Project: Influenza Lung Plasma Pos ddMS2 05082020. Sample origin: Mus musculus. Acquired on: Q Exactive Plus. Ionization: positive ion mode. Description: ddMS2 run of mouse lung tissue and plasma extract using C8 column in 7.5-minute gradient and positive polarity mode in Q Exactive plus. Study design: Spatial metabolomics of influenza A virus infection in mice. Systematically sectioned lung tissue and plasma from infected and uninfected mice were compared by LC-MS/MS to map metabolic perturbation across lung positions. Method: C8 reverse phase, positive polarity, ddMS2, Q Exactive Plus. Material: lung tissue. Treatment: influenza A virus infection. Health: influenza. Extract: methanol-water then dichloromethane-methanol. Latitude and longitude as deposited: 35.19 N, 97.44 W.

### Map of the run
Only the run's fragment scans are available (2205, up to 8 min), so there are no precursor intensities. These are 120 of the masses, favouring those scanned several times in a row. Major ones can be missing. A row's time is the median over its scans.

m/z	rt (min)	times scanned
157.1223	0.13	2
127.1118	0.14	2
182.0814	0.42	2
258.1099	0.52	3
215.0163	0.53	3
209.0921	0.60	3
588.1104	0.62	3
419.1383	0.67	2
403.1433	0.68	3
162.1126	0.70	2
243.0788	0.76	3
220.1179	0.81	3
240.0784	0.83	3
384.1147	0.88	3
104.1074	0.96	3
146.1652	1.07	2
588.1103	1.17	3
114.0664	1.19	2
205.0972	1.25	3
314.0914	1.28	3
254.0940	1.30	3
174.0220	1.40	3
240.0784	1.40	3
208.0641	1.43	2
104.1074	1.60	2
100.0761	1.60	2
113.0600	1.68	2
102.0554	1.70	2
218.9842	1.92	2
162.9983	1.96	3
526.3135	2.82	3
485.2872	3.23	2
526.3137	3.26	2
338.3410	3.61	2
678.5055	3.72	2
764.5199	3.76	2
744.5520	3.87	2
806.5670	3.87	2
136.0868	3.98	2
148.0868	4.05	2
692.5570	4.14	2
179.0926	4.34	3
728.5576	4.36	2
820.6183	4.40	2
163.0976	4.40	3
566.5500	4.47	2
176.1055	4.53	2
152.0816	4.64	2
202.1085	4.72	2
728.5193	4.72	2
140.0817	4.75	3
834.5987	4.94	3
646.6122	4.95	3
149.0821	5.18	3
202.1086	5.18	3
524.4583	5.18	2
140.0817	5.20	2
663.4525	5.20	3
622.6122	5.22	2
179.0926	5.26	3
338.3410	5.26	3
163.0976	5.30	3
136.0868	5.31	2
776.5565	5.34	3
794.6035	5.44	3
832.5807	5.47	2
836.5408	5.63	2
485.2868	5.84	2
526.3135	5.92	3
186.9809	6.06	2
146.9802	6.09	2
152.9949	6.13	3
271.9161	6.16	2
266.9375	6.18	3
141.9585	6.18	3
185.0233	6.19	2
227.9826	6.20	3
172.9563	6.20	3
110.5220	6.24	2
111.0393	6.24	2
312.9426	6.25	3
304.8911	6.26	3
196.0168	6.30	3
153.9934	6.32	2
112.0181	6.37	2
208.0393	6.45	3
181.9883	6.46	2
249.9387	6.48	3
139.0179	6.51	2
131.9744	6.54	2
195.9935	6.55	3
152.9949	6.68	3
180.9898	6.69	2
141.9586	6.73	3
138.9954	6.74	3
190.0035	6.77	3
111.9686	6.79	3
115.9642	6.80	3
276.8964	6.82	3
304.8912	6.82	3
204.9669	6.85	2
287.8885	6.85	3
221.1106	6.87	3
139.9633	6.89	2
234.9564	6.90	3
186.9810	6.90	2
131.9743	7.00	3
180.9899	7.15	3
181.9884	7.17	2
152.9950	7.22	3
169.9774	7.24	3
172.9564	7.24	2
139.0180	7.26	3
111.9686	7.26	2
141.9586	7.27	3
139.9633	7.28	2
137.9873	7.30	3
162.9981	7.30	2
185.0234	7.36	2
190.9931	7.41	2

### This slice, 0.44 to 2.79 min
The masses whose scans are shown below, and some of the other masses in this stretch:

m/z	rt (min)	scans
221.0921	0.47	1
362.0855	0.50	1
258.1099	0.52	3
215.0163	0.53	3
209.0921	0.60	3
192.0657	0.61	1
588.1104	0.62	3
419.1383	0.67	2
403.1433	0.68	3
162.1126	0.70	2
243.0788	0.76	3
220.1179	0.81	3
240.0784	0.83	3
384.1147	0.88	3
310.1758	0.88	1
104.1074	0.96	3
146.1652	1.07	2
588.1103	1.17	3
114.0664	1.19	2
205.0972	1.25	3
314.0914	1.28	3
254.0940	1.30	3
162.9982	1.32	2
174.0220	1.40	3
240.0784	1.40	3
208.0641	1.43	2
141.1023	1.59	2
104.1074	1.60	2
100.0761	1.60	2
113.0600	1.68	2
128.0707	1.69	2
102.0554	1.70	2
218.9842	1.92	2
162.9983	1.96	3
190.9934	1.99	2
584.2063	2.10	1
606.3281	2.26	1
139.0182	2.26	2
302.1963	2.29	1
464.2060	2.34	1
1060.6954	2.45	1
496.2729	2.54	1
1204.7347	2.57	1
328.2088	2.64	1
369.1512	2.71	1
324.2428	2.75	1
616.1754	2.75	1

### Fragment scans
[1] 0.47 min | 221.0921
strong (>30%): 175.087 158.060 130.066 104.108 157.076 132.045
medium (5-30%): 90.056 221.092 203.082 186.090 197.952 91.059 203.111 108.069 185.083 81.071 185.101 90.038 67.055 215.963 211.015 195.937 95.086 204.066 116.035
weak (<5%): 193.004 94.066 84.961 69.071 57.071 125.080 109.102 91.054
Tentative composition C11H13N2O3+. Confidence 0.69.
Annotated peaks: 67.055 = C5H7+ (loss of C6H6N2O3) | 69.071 = C5H9+ (loss of C6H4N2O3) | 81.071 = C6H9+ (loss of C5H4N2O3) | 90.056 = C3H8NO2+ (loss of C8H5NO) | 94.066 = C6H8N+ (loss of C5H5NO3) | 95.086 = C7H11+ (loss of C4H2N2O3) | 108.069 = C6H8N2+• | 116.035 = C4H6NO3+ (loss of C7H7N) | 130.066 = C9H8N+ (loss of C2H5NO3) | 132.045 = C8H6NO+ (loss of C3H7NO2) | 157.076 = C10H9N2+ (loss of CH2O2 + H2O) | 158.060 = C10H8NO+ (loss of CH5NO2) | 175.087 = C10H11N2O+ (loss of CH2O2) | 203.082 = C11H11N2O2+ (loss of H2O) | 204.066 = C11H10NO3+ (loss of NH3) | 221.092 = C11H13N2O3+ (precursor)
Structure candidates for C11H12N2O3 [M+H]+, most likely first: Oxindolylalanine, NC(CC1C(=O)Nc2ccccc21)C(=O)O, p=30% | none of these, p=70%

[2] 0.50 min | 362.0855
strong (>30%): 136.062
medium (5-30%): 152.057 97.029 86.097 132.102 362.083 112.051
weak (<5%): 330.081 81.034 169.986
Tentative composition C11H17N5O7P+. Confidence 0.57.
Annotated peaks: 86.097 = C5H12N+ | 97.029 = C5H5O2+ | 112.051 = C4H6N3O+ | 132.102 = C6H14NO2+ | 136.062 = C5H6N5+ | 152.057 = C5H6N5O+

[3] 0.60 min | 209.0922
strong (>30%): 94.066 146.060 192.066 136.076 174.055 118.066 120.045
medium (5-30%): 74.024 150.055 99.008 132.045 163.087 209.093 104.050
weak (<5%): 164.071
Level 2: Kynurenine | C10H12N2O3 | [M+H]+ | Nc1ccccc1C(=O)CC(N)C(=O)O.
Annotated peaks: 74.024 = C2H4NO2+ (loss of C8H9NO) | 94.066 = C6H8N+ (piece *c1ccccc1N) | 99.008 = C4H3O3+ (loss of C6H10N2) | 104.050 = C7H6N+ (loss of C3H7NO3) | 118.066 = C8H8N+ (loss of C2H5NO3) | 120.045 = C7H6NO+ (piece *C(=O)c1ccccc1N) | 132.045 = C8H6NO+ (loss of C2H7NO2) | 136.076 = C8H10NO+ (piece *CC(=O)c1ccccc1N) | 146.060 = C9H8NO+ (loss of CH5NO2) | 150.055 = C8H8NO2+ (loss of C2H5NO) | 163.087 = C9H11N2O+ (loss of CH2O2) | 164.071 = C9H10NO2+ (loss of CH3NO) | 174.055 = C10H8NO2+ (loss of H2O + NH3) | 192.066 = C10H10NO3+ (loss of NH3) | 209.093 = C10H13N2O3+ (precursor)

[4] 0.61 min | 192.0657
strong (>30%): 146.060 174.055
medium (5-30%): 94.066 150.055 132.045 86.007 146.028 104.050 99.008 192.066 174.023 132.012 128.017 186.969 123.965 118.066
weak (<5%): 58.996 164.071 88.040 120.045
Elutes with scan 3, and together they fit one molecule, C10H12N2O3, as [M+H]+ there and [M+H-NH3]+ here. The ion is then C10H10NO3+.
Annotated peaks: 94.066 = C6H8N+ (loss of C4H2O3) | 99.008 = C4H3O3+ (loss of C6H7N) | 104.050 = C7H6N+ (loss of C3H4O3) | 118.066 = C8H8N+ (loss of C2H2O3) | 132.045 = C8H6NO+ (loss of C2H4O2) | 146.060 = C9H8NO+ (loss of CH2O2) | 150.055 = C8H8NO2+ (loss of C2H2O) | 164.071 = C9H10NO2+ (loss of CO) | 174.055 = C10H8NO2+ (loss of H2O) | 192.066 = C10H10NO3+ (precursor)

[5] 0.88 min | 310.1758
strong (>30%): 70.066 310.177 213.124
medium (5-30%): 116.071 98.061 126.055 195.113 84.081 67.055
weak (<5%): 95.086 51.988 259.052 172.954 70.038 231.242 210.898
Likely Pro-Pro-Pro, O=C(O)C1CCCN1C(=O)C1CCCN1C(=O)C1CCCN1 or a close isomer (C15H23N3O4, [M+H]+). Confidence 0.78.
Annotated peaks: 67.055 = C5H7+ | 70.066 = C4H8N+ | 84.081 = C5H10N+ | 95.086 = C7H11+ | 98.061 = C5H8NO+ | 116.071 = C5H10NO2+ (loss of C10H14N2O2) | 126.055 = C6H8NO2+ (loss of C9H16N2O2) | 195.113 = C10H15N2O2+ (loss of C5H9NO2) | 213.124 = C10H17N2O3+ (loss of C5H7NO) | 310.177 = C15H24N3O4+ (precursor)

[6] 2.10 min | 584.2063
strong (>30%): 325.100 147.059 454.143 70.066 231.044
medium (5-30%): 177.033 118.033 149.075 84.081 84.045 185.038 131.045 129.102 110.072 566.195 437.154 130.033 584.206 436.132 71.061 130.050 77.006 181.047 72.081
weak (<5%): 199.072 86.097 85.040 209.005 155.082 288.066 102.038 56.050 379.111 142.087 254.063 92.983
Likely formula C21H37N5O10S2 ([M+H]+, ion C21H38N5O10S2+). Confidence 0.94.
Annotated peaks: 56.050 = C3H6N+ | 70.066 = C4H8N+ | 71.061 = C3H7N2+ | 72.081 = C4H10N+ | 77.006 = C2H5OS+ | 84.045 = C4H6NO+ | 84.081 = C5H10N+ | 85.040 = C3H5N2O+ | 86.097 = C5H12N+ | 102.038 = C4H8NS+ | 110.072 = C5H8N3+ | 118.033 = C4H8NOS+ | 129.102 = C6H13N2O+ | 130.033 = C5H8NOS+ | 130.050 = C5H8NO3+ | 131.045 = C4H7N2O3+ | 147.059 = C5H11N2OS+ | 149.075 = C5H13N2OS+ | 155.082 = C7H11N2O2+ | 177.033 = C5H9N2O3S+ | 185.038 = C7H9N2O2S+ | 199.072 = C8H11N2O4+ | 566.195 = C21H36N5O9S2+ (loss of H2O) | 584.206 = C21H38N5O10S2+ (precursor)
Structure candidates for C21H37N5O10S2 [M+H]+, most likely first: CC(C)(CO)C(O)C(=O)NCCC(=O)NCCSSCC(NC(=O)CCC(N)C(=O)O)C(=O)NCC(=O)O (in silico), p=23% | none of these, p=77%

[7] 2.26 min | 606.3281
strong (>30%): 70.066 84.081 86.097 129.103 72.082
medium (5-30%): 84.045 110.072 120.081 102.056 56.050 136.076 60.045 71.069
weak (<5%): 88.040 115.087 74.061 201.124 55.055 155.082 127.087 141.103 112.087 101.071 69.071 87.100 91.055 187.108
Small ions: 120.081 C8H10N+, 110.072 C5H8N3+, 102.056 C4H8NO2+, 86.097 C5H12N+, 84.081 C5H10N+, 84.045 C4H6NO+, 72.082 C4H10N+, 70.066 C4H8N+, 60.045 C2H6NO+, 56.050 C3H6N+. Formula: undetermined. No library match.

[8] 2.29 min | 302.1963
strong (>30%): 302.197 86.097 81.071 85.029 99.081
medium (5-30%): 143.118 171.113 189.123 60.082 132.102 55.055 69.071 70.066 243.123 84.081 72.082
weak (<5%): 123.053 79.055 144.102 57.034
Lipid: CAR 8:1;O (C15H27NO5, [M+H]+).
Annotated peaks: 55.055 = C4H7+ | 57.034 = C3H5O+ | 60.082 = C3H10N+ | 69.071 = C5H9+ | 70.066 = C4H8N+ | 72.082 = C4H10N+ | 79.055 = C6H7+ | 81.071 = C6H9+ | 84.081 = C5H10N+ | 85.029 = C4H5O2+ | 86.097 = C5H12N+ | 99.081 = C6H11O+ | 132.102 = C6H14NO2+ (loss of C9H14O3) | 144.102 = C7H14NO2+ (loss of C8H14O3) | 243.123 = C12H19O5+ (loss of C3H9N) | 302.197 = C15H28NO5+ (precursor)

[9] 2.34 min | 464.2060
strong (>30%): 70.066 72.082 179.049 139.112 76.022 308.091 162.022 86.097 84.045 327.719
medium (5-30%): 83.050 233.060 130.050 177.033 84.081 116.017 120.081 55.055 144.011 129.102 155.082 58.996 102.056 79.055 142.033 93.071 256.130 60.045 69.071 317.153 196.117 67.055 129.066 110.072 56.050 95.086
Likely 4-hydroxynonenal glutathione, CCCCCC(O)C(CC=O)SCC(NC(=O)CCC(N)C(=O)O)C(=O)NCC(=O)O or a close isomer (C19H33N3O8S, [M+H]+). Confidence 0.84. Likely class: Carboxylic acids and derivatives.
Annotated peaks: 55.055 = C4H7+ | 56.050 = C3H6N+ | 58.996 = C2H3S+ | 60.045 = C2H6NO+ | 67.055 = C5H7+ | 69.071 = C5H9+ | 70.066 = C4H8N+ | 72.082 = C4H10N+ | 76.022 = C2H6NS+ | 79.055 = C6H7+ | 83.050 = C5H7O+ | 84.045 = C4H6NO+ | 84.081 = C5H10N+ | 86.097 = C5H12N+ | 93.071 = C7H9+ | 95.086 = C7H11+ | 102.056 = C4H8NO2+ | 110.072 = C5H8N3+ | 116.017 = C4H6NOS+ | 120.081 = C8H10N+ | 129.066 = C5H9N2O2+ | 129.102 = C6H13N2O+ | 130.050 = C5H8NO3+ | 139.112 = C9H15O+ | 142.033 = C6H8NOS+ | 144.011 = C5H6NO2S+ | 155.082 = C7H11N2O2+ | 162.022 = C5H8NO3S+ | 177.033 = C5H9N2O3S+ | 179.049 = C5H11N2O3S+ | 196.117 = C11H18NS+ | 256.130 = C11H18N3O4+ | 308.091 = C10H18N3O6S+ (loss of C9H16O2) | 317.153 = C17H21N2O4+

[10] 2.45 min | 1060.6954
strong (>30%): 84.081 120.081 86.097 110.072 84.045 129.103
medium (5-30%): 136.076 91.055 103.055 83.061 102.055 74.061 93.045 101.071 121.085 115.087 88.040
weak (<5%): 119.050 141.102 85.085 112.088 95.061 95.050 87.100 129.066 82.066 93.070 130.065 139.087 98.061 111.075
Small ions: 120.081 C8H10N+, 115.087 C5H11N2O+, 110.072 C5H8N3+, 103.055 C8H7+, 102.055 C4H8NO2+, 101.071 C4H9N2O+, 93.045 C5H5N2+, 91.055 C7H7+, 88.040 C3H6NO2+, 86.097 C5H12N+, 84.081 C5H10N+, 84.045 C4H6NO+, 83.061 C4H7N2+, 74.061 C3H8NO+. Formula: undetermined. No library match.

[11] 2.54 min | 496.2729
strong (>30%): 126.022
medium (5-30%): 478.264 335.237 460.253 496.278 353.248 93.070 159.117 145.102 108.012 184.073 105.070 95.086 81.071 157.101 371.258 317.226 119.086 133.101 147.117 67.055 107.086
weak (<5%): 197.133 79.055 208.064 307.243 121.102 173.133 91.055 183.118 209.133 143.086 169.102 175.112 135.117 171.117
Likely formula C26H41NO6S ([M+H]+, ion C26H42NO6S+). Confidence 0.83. Likely class: Steroids and steroid derivatives.
Annotated peaks: 67.055 = C5H7+ | 79.055 = C6H7+ | 81.071 = C6H9+ | 91.055 = C7H7+ | 93.070 = C7H9+ | 95.086 = C7H11+ | 105.070 = C8H9+ | 107.086 = C8H11+ | 108.012 = C2H6NO2S+ | 119.086 = C9H11+ | 121.102 = C9H13+ | 126.022 = C2H8NO3S+ | 133.101 = C10H13+ | 145.102 = C11H13+ | 147.117 = C11H15+ | 157.101 = C12H13+ | 159.117 = C12H15+ | 173.133 = C13H17+ | 197.133 = C15H17+ | 208.064 = C7H14NO4S+ | 307.243 = C23H31+ | 335.237 = C24H31O+ | 353.248 = C24H33O2+ | 371.258 = C24H35O3+ (loss of C2H7NO3S) | 460.253 = C26H38NO4S+ (loss of 2 H2O) | 478.264 = C26H40NO5S+ (loss of H2O) | 496.278 = C26H42NO6S+ (precursor)

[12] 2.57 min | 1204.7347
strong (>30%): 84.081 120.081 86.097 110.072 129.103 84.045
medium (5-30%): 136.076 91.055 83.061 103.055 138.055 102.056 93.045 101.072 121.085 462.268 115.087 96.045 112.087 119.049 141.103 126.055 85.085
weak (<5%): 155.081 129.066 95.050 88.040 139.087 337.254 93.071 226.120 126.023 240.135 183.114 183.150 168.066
Small ions: 141.103 C7H13N2O+, 120.081 C8H10N+, 115.087 C5H11N2O+, 112.087 C5H10N3+, 110.072 C5H8N3+, 103.055 C8H7+, 102.056 C4H8NO2+, 101.072 C4H9N2O+, 96.045 C5H6NO+, 93.045 C5H5N2+, 91.055 C7H7+, 86.097 C5H12N+, 84.081 C5H10N+, 84.045 C4H6NO+, 83.061 C4H7N2+. Formula: undetermined. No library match.

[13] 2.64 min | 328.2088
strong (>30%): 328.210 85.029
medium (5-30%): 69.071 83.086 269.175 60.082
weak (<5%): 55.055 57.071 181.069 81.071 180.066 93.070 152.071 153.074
The ion is C15H31NNaO5+. This ion alone may not settle the call. Confidence 0.92.
Annotated peaks: 55.055 = C4H7+ | 57.071 = C4H9+ | 60.082 = C3H10N+ | 69.071 = C5H9+ | 81.071 = C6H9+ | 83.086 = C6H11+ | 85.029 = C4H5O2+ | 93.070 = C7H9+ | 152.071 = C8H10NO2+ | 269.175 = C15H25O4+ | 328.210 = C15H31NNaO5+ (precursor)

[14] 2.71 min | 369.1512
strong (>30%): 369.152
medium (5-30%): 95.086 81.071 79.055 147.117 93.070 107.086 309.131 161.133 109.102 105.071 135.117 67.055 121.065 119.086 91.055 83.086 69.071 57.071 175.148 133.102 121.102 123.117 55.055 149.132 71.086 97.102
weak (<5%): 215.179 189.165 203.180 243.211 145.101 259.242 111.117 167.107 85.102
Likely formula C16H26O8 ([M+Na]+, ion C16H26NaO8+). This scan alone may not settle the call. Confidence 0.88.
Annotated peaks: 55.055 = C4H7+ | 57.071 = C4H9+ | 67.055 = C5H7+ | 69.071 = C5H9+ | 71.086 = C5H11+ | 79.055 = C6H7+ | 81.071 = C6H9+ | 83.086 = C6H11+ | 85.102 = C6H13+ | 91.055 = C7H7+ | 93.070 = C7H9+ | 95.086 = C7H11+ | 97.102 = C7H13+ | 105.071 = C8H9+ | 107.086 = C8H11+ | 109.102 = C8H13+ | 111.117 = C8H15+ | 119.086 = C9H11+ | 121.065 = C8H9O+ | 121.102 = C9H13+ | 123.117 = C9H15+ | 133.102 = C10H13+ | 135.117 = C10H15+ | 145.101 = C11H13+ | 147.117 = C11H15+ | 149.132 = C11H17+ | 161.133 = C12H17+ | 167.107 = C10H15O2+ | 175.148 = C13H19+ (loss of C3H7NaO8) | 189.165 = C14H21+ (loss of C2H5NaO8) | 309.131 = C14H22NaO6+ (loss of C2H4O2) | 369.152 = C16H26NaO8+ (precursor)
Structure candidates for C16H26O8 [M+Na]+, most likely first: 3,6,8-triacetyloxyoctyl acetate, CC(=O)OCCC(CCC(CCOC(C)=O)OC(C)=O)OC(C)=O, p=12% | 2,7,8-triacetyloxyoctyl acetate, CC(=O)OCC(CCCCC(COC(C)=O)OC(C)=O)OC(C)=O, p=7% | (3,5,6-triacetyloxy-2-methylheptyl) acetate, CC(=O)OCC(C)C(CC(OC(C)=O)C(C)OC(C)=O)OC(C)=O, p=6% | [6-acetyloxy-2,5-bis(acetyloxymethyl)hexyl] acetate, CC(=O)OCC(CCC(COC(C)=O)COC(C)=O)COC(C)=O, p=5% | none of these, p=70%

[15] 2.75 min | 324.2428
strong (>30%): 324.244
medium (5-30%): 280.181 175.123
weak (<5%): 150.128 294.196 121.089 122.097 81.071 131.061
[M+H]+ of C21H29N3, probably 4-[4-(diethylamino)benzenecarboximidoyl]-N,N-diethylaniline, CCN(CC)c1ccc(C(=N)c2ccc(N(CC)CC)cc2)cc1. Confidence 0.72.
Annotated peaks: 122.097 = C8H12N+ | 150.128 = C10H16N+ (piece *c1ccc(N(CC)CC)cc1) | 175.123 = C11H15N2+ (piece *C(=N)c1ccc(N(CC)CC)cc1) | 280.181 = C18H22N3+ (loss of C3H8) | 324.244 = C21H30N3+ (precursor)
Structure candidates for C21H29N3 [M+H]+, most likely first: 4-[4-(diethylamino)benzenecarboximidoyl]-N,N-diethylaniline, CCN(CC)c1ccc(C(=N)c2ccc(N(CC)CC)cc2)cc1, p=72% | 4-[[4-(diethylamino)phenyl]iminomethyl]-N,N-diethylaniline, CCN(CC)c1ccc(C=Nc2ccc(N(CC)CC)cc2)cc1, p=3% | none of these, p=25%

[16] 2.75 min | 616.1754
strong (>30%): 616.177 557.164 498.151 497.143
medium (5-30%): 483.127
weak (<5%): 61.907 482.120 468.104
Formula candidates: C40H26NO6+, score 0.09. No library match.

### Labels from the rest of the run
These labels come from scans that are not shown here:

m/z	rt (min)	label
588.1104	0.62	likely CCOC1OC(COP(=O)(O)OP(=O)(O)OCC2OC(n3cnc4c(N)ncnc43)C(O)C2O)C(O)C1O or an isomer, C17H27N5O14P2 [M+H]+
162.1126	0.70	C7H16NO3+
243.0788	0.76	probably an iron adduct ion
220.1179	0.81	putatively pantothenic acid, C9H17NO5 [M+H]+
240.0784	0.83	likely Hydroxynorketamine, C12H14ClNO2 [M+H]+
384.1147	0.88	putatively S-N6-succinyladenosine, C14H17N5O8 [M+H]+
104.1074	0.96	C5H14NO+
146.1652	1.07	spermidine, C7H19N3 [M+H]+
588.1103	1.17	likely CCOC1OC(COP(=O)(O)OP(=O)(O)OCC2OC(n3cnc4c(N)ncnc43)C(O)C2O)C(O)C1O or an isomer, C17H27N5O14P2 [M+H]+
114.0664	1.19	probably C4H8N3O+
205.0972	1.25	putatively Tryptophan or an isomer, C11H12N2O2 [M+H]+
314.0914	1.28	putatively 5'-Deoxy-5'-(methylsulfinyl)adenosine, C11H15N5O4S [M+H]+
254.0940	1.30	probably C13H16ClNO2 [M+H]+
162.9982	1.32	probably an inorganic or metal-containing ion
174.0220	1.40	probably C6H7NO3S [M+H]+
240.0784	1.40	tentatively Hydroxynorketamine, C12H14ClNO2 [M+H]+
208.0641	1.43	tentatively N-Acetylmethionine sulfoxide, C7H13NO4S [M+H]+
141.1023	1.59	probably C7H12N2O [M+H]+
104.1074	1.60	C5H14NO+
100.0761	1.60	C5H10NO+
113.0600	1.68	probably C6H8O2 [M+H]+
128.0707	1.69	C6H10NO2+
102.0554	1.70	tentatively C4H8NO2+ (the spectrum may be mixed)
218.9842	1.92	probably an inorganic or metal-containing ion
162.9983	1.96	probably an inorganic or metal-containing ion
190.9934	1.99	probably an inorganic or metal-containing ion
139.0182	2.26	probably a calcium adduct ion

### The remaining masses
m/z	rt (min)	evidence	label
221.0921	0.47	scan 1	tentatively C11H13N2O3+
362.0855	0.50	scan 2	tentatively C11H17N5O7P+
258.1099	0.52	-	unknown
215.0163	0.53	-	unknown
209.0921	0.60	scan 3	putatively Kynurenine, C10H12N2O3 [M+H]+
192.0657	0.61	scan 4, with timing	probably [M+H-NH3]+ of the molecule that gives 209.0921 (putatively Kynurenine)
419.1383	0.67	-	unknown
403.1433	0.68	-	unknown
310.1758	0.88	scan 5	likely Pro-Pro-Pro or an isomer, C15H23N3O4 [M+H]+
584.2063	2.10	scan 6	probably C21H37N5O10S2 [M+H]+
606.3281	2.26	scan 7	unknown
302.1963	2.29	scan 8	CAR 8:1;O, C15H27NO5 [M+H]+
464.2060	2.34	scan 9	likely 4-hydroxynonenal glutathione or an isomer, C19H33N3O8S [M+H]+
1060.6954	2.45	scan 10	unknown
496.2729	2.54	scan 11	probably C26H41NO6S [M+H]+
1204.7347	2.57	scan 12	unknown
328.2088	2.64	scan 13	probably C15H31NNaO5+
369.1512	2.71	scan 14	probably C16H26O8 [M+Na]+
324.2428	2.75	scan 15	likely 4-[4-(diethylamino)benzenecarboximidoyl]-N,N-diethylaniline, C21H29N3 [M+H]+, usually a lab contaminant
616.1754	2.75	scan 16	unknown

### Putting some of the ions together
- At 0.60 min, 2 masses probably come from one molecule, putatively Kynurenine (C10H12N2O3): 209.0921 [M+H]+ and 192.0657 [M+H-NH3]+.